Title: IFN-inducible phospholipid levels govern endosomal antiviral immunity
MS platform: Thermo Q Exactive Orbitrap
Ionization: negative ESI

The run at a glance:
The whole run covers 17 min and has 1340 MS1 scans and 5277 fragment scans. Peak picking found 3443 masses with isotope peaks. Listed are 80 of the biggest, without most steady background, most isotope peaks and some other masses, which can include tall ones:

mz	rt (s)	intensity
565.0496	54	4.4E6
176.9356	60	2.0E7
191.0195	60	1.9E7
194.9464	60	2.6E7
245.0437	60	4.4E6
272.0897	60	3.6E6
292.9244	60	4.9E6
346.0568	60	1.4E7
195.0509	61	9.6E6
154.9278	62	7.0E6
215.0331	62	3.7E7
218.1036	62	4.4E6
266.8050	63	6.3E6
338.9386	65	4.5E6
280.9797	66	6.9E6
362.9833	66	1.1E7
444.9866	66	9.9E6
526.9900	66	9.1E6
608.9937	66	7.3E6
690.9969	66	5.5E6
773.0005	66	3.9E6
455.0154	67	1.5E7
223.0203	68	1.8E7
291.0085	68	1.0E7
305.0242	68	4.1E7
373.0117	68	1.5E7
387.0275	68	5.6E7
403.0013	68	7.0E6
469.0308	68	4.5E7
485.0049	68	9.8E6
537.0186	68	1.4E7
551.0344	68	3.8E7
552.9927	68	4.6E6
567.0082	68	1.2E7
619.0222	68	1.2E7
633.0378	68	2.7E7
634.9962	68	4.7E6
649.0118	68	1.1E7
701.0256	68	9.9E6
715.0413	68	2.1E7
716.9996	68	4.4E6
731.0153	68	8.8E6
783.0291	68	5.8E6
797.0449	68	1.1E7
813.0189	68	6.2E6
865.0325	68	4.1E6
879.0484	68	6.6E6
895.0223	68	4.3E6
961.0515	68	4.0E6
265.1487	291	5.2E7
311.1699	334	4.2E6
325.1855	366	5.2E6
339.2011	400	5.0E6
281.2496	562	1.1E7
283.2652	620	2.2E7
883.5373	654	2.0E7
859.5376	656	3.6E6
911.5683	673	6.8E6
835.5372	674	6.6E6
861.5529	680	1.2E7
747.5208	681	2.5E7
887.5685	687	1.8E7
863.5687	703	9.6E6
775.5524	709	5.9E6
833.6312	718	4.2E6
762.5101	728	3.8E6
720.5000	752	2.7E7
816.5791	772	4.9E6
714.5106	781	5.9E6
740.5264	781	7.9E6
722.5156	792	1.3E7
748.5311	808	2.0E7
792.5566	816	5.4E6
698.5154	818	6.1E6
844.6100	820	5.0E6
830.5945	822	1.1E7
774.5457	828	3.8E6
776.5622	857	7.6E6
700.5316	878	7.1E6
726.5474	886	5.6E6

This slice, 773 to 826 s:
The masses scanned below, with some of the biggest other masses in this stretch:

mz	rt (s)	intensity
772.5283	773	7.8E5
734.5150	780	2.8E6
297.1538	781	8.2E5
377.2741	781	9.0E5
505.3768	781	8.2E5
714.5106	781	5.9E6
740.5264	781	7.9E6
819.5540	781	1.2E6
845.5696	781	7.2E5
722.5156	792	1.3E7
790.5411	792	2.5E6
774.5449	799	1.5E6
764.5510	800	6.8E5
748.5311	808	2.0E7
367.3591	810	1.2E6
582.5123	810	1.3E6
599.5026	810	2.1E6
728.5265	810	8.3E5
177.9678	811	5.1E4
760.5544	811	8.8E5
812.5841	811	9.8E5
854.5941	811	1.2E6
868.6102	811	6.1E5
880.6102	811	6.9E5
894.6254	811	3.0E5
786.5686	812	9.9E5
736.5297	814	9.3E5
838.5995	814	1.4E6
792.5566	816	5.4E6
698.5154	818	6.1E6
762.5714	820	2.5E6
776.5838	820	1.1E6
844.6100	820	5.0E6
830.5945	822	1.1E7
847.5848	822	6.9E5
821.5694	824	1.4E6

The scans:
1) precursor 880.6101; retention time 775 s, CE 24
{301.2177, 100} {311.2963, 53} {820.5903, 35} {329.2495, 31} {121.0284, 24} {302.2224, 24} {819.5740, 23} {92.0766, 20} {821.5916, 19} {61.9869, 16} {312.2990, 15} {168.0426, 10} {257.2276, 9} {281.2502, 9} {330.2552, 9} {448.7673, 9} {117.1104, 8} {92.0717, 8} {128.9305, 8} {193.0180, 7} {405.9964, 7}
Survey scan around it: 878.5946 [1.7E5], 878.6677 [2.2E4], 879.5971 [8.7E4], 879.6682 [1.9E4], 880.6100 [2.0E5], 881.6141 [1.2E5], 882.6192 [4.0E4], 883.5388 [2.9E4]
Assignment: PC 20:0_20:5, C48H86NO8P, [M+HCOO]-; phosphatidylcholine by its class-specific fragments. Chain lengths come from the fragments; sn-positions and double-bond positions are open.
Annotated peaks: 92.0717 C3H10NO2-; 168.0426 C4H11NO4P-; 257.2276 C19H29-; 301.2177 C20H29O2-; 311.2963 C20H39O2-; 329.2495 C22H33O2-; 820.5903 C47H83NO8P- (loss of C2H4O2)

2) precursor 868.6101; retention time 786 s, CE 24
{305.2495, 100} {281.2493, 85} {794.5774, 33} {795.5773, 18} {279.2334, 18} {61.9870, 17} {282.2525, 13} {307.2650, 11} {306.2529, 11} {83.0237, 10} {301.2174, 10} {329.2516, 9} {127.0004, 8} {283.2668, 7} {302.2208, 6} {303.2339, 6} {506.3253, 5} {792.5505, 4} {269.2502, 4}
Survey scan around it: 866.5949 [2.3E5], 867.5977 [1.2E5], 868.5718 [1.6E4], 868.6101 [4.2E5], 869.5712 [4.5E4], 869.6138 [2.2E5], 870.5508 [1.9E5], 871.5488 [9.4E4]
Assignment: Composition C48H87NO10P-; not identified further. Estimated probability 1.00.
Annotated peaks: 279.2334 C18H31O2-; 281.2493 C18H33O2-; 301.2174 C20H29O2-; 303.2339 C20H31O2-; 305.2495 C20H33O2-; 307.2650 C20H35O2-; 506.3253 C25H49NO7P-

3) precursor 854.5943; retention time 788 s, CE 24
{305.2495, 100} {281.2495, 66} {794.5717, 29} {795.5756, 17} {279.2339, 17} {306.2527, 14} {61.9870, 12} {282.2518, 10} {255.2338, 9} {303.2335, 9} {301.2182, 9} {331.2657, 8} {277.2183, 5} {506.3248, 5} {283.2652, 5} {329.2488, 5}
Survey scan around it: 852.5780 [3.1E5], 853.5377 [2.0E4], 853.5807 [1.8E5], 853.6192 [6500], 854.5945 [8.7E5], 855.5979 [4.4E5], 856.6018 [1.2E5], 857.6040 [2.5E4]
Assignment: Fragments are those of a phosphatidylcholine. Mass fits PC 18:1_20:3, C46H84NO8P, as [M+HCOO]-.
Annotated peaks: 255.2338 C16H31O2-; 277.2183 C18H29O2-; 279.2339 C18H31O2-; 281.2495 C18H33O2-; 283.2652 C18H35O2-; 301.2182 C20H29O2-; 303.2335 C20H31O2-; 305.2495 C20H33O2-; 329.2488 C22H33O2-; 331.2657 C22H35O2-; 506.3248 C25H49NO7P-; 794.5717 C45H81NO8P- (loss of C2H4O2)

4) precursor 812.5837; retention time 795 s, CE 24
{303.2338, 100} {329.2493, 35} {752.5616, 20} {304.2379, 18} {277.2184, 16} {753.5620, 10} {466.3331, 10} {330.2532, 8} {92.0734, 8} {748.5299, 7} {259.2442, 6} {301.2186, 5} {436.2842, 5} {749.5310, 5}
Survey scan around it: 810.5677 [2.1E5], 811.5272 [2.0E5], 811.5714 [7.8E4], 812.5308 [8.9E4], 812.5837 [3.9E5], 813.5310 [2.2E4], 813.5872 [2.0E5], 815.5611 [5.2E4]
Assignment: Likely formula C44H82NO7P ([M+HCOO]-, ion C45H83NO9P-). Estimated probability 0.90.
Annotated peaks: 259.2442 C19H31-; 277.2184 C18H29O2-; 301.2186 C20H29O2-; 303.2338 C20H31O2-; 329.2493 C22H33O2-; 436.2842 C21H43NO6P-; 748.5299 C43H75NO7P-; 752.5616 C43H79NO7P- (loss of C2H4O2)

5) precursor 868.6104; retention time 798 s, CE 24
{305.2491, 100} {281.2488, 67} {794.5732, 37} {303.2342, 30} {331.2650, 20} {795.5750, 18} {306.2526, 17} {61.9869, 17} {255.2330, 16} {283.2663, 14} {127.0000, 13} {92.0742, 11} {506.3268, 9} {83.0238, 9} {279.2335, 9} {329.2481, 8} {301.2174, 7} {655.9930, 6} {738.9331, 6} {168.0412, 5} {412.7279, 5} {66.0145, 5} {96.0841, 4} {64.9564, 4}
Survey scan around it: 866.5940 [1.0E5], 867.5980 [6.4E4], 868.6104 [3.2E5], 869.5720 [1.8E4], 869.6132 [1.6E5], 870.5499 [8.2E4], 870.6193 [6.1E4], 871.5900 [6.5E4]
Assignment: Level 3: PC 18:1_20:3 | C46H84NO8P | [M+CH3COO]-. Double-bond positions are not determined.
Annotated peaks: 255.2330 C16H31O2-; 279.2335 C18H31O2-; 281.2488 C18H33O2-; 301.2174 C20H29O2-; 303.2342 C20H31O2-; 305.2491 C20H33O2-; 331.2650 C22H35O2-; 506.3268 C25H49NO7P-; 794.5732 C45H81NO8P- (loss of C3H6O2)

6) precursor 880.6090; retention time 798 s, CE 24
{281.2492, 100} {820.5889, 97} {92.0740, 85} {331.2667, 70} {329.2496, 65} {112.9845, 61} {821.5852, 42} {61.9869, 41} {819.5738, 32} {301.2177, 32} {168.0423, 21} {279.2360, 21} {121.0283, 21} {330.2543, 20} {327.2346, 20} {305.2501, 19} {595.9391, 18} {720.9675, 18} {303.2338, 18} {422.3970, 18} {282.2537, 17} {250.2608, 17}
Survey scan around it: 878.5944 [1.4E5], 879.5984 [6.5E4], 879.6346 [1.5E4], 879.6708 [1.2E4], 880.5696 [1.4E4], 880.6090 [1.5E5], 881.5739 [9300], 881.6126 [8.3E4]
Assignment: PC 18:1_22:4, C48H86NO8P, [M+HCOO]-; phosphatidylcholine by its class-specific fragments. Double-bond positions are not determined.
Annotated peaks: 168.0423 C8H8O4-•; 281.2492 C18H33O2-; 301.2177 C20H29O2-; 303.2338 C20H31O2-; 305.2501 C20H33O2-; 327.2346 C22H31O2-; 329.2496 C22H33O2-; 820.5889 C47H83NO8P- (loss of C2H4O2)

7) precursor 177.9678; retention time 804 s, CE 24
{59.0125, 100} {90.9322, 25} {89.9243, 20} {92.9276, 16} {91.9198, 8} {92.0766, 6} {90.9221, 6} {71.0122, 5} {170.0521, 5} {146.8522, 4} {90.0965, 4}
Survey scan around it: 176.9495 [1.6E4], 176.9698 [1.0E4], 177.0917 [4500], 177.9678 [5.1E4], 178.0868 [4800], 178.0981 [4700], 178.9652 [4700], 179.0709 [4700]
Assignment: Likely inorganic or metal-containing ion. Estimated probability 0.80.

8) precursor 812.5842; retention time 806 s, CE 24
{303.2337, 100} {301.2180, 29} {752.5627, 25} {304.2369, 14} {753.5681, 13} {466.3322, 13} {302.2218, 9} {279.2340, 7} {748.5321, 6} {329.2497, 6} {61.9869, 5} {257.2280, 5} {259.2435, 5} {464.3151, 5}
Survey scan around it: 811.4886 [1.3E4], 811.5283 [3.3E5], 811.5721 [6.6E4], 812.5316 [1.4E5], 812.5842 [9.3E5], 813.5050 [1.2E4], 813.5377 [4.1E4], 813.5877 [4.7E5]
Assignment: Likely formula C44H82NO7P ([M+HCOO]-, ion C45H83NO9P-). Estimated probability 0.92.
Annotated peaks: 257.2280 C19H29-; 259.2435 C19H31-; 279.2340 C18H31O2-; 301.2180 C20H29O2-; 303.2337 C20H31O2-; 329.2497 C22H33O2-; 464.3151 C23H47NO6P-; 466.3322 C23H49NO6P-; 748.5321 C43H75NO7P-; 752.5627 C43H79NO7P- (loss of C2H4O2); 753.5681 C43H80NO7P-•

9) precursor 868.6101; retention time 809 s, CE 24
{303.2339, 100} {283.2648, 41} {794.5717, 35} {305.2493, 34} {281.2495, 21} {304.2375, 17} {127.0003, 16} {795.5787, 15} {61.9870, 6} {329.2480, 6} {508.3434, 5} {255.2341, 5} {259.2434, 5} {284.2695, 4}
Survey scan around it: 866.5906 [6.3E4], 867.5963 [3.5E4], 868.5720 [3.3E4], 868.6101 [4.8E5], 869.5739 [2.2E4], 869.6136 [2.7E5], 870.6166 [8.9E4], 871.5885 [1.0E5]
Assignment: PC 38:4, C46H84NO8P, [M+CH3COO]-; phosphatidylcholine by its class-specific fragments. Only the total of carbons and double bonds is known.
Annotated peaks: 255.2341 C16H31O2-; 259.2434 C19H31-; 281.2495 C18H33O2-; 283.2648 C18H35O2-; 303.2339 C20H31O2-; 305.2493 C20H33O2-; 508.3434 C25H51NO7P-; 794.5717 C45H81NO8P- (loss of C3H6O2); 795.5787 C45H82NO8P-•

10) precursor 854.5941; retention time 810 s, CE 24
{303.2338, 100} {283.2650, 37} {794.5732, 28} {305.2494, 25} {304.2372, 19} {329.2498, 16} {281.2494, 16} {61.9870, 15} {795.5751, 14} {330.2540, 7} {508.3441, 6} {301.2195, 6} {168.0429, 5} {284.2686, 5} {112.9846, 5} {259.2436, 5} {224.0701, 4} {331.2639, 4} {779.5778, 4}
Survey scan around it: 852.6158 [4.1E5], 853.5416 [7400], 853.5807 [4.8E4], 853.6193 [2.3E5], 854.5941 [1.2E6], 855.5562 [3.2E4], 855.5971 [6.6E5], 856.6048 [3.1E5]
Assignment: This mass peaks at the same time as that of scan 5, and together they fit one molecule, C46H84NO8P, as [M+CH3COO]- there and [M+HCOO]- here. Level 3: PC 38:4 | C46H84NO8P | [M+HCOO]-. Only the total of carbons and double bonds is known.
Annotated peaks: 168.0429 C4H11NO4P-; 224.0701 C7H15NO5P-; 259.2436 C19H31-; 281.2494 C18H33O2-; 283.2650 C18H35O2-; 303.2338 C20H31O2-; 305.2494 C20H33O2-; 329.2498 C22H33O2-; 794.5732 C45H81NO8P- (loss of C2H4O2)

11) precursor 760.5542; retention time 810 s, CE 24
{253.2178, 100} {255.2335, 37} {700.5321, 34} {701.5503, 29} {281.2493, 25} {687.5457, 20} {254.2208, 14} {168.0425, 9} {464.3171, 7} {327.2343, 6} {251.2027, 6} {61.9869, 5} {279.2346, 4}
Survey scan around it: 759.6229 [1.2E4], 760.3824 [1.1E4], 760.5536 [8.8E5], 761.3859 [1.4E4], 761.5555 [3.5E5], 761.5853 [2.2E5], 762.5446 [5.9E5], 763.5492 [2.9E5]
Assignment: Losses from the precursor: C2H4O2 to 700.5321. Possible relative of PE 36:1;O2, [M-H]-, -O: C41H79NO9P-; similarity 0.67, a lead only.

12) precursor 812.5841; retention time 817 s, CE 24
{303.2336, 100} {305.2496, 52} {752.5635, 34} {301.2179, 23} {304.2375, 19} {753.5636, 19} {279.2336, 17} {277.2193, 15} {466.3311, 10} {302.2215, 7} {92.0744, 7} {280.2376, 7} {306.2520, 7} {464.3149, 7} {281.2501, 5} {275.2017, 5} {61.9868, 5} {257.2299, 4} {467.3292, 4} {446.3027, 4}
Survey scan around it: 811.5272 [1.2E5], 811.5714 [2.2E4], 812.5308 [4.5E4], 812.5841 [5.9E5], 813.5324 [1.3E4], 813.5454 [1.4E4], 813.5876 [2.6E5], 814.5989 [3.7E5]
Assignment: Likely formula C44H82NO7P ([M+HCOO]-, ion C45H83NO9P-). Estimated probability 0.90.
Annotated peaks: 275.2017 C18H27O2-; 279.2336 C18H31O2-; 281.2501 C18H33O2-; 301.2179 C20H29O2-; 303.2336 C20H31O2-; 305.2496 C20H33O2-; 464.3149 C23H47NO6P-; 466.3311 C23H49NO6P-; 467.3292 C27H48O4P-; 752.5635 C43H79NO7P- (loss of C2H4O2)

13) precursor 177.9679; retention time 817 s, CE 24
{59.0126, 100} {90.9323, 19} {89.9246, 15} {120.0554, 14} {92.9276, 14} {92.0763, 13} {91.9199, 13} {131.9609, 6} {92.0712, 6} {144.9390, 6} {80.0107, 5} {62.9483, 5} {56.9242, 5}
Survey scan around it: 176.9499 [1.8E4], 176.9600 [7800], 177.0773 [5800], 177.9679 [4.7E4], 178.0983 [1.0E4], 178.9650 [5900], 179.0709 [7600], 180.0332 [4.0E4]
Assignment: Likely inorganic or metal-containing ion. Estimated probability 0.80.

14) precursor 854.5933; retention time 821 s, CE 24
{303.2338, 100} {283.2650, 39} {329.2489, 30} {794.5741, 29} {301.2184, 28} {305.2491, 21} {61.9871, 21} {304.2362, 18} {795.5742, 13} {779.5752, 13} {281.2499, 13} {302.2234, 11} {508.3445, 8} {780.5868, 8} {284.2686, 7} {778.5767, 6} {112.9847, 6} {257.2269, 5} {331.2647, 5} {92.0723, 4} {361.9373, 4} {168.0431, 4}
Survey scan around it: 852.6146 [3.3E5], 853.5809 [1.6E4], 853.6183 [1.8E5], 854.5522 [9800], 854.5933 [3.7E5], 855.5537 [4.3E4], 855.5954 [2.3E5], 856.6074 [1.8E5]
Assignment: This mass peaks at the same time as that of scan 5, and together they fit one molecule, C46H84NO8P, as [M+CH3COO]- there and [M+HCOO]- here. Fragments are those of a phosphatidylcholine. Mass fits PC 38:4, C46H84NO8P, as [M+HCOO]-.
Annotated peaks: 92.0723 C3H10NO2-; 168.0431 C4H11NO4P-; 281.2499 C18H33O2-; 283.2650 C18H35O2-; 301.2184 C20H29O2-; 303.2338 C20H31O2-; 305.2491 C20H33O2-; 329.2489 C22H33O2-; 331.2647 C22H35O2-; 778.5767 C45H81NO7P- (loss of C2H4O3); 794.5741 C45H81NO8P- (loss of C2H4O2)

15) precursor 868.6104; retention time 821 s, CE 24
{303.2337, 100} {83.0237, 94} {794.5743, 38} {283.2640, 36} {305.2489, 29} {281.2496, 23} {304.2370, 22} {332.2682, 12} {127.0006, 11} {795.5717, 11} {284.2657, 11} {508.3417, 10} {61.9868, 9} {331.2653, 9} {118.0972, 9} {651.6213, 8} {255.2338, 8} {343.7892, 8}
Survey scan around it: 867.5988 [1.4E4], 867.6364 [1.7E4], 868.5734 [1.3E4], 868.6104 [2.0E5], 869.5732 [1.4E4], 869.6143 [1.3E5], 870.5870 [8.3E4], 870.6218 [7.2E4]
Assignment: Fragments are those of a phosphatidylcholine. Mass fits PC 38:4, C46H84NO8P, as [M+CH3COO]-.
Annotated peaks: 255.2338 C16H31O2-; 281.2496 C18H33O2-; 283.2640 C18H35O2-; 303.2337 C20H31O2-; 305.2489 C20H33O2-; 331.2653 C22H35O2-; 508.3417 C25H51NO7P-; 794.5743 C45H81NO8P- (loss of C3H6O2)

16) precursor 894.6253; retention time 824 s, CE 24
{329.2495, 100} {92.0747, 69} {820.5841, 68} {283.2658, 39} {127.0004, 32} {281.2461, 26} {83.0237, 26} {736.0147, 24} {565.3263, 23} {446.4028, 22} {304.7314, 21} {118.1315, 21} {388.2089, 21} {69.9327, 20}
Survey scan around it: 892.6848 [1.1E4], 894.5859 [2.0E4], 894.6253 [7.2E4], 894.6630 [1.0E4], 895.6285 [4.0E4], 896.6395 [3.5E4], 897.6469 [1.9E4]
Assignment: Level 3: PC 18:0_22:5 | C48H86NO8P | [M+CH3COO]-.
Annotated peaks: 283.2658 C18H35O2-; 329.2495 C22H33O2-; 388.2089 C29H26N-

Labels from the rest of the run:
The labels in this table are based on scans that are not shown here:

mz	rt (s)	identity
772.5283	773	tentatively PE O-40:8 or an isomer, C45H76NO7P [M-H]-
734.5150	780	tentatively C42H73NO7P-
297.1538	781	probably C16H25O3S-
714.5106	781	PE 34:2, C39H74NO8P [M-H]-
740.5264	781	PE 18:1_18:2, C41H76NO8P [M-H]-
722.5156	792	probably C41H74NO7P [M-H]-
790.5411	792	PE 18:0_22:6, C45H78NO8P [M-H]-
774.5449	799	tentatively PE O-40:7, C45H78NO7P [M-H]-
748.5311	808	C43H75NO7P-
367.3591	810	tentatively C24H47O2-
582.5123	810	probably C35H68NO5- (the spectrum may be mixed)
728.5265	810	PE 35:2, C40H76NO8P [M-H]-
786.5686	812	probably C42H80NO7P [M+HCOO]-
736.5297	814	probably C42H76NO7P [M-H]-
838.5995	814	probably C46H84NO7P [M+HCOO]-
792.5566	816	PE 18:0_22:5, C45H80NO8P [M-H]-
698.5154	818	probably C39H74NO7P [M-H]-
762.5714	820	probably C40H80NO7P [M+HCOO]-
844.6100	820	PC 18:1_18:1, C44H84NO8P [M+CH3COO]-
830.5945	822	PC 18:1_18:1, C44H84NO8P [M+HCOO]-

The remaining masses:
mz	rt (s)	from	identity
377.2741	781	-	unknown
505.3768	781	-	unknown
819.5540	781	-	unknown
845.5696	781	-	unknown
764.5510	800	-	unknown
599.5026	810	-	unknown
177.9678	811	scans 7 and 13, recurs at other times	probably an inorganic or metal-containing ion (perhaps background, or a peak's tail)
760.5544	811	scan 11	unknown
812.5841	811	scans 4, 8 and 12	probably C44H82NO7P [M+HCOO]-
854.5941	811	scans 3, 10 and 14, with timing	probably [M+HCOO]- of the molecule that gives 868.6102 (PC 18:1_20:3)
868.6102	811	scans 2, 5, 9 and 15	PC 18:1_20:3, C46H84NO8P [M+CH3COO]-
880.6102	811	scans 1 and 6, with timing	probably [M+HCOO]- of the molecule that gives 894.6254 (PC 18:0_22:5)
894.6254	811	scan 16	PC 18:0_22:5, C48H86NO8P [M+CH3COO]-
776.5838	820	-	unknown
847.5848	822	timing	probably [M+NO3]- of the molecule that gives 830.5945 (PC 18:1_18:1)
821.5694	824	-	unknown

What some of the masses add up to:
- At 811 s, 2 masses probably come from one molecule, PC 18:1_20:3 (C46H84NO8P): 868.6102 [M+CH3COO]- and 854.5941 [M+HCOO]-.
- At 811 s, 2 masses probably come from one molecule, PC 18:0_22:5 (C48H86NO8P): 894.6254 [M+CH3COO]- and 880.6102 [M+HCOO]-.
- At 822 s, 2 masses probably come from one molecule, PC 18:1_18:1 (C44H84NO8P): 830.5945 [M+HCOO]- and 847.5848 [M+NO3]-.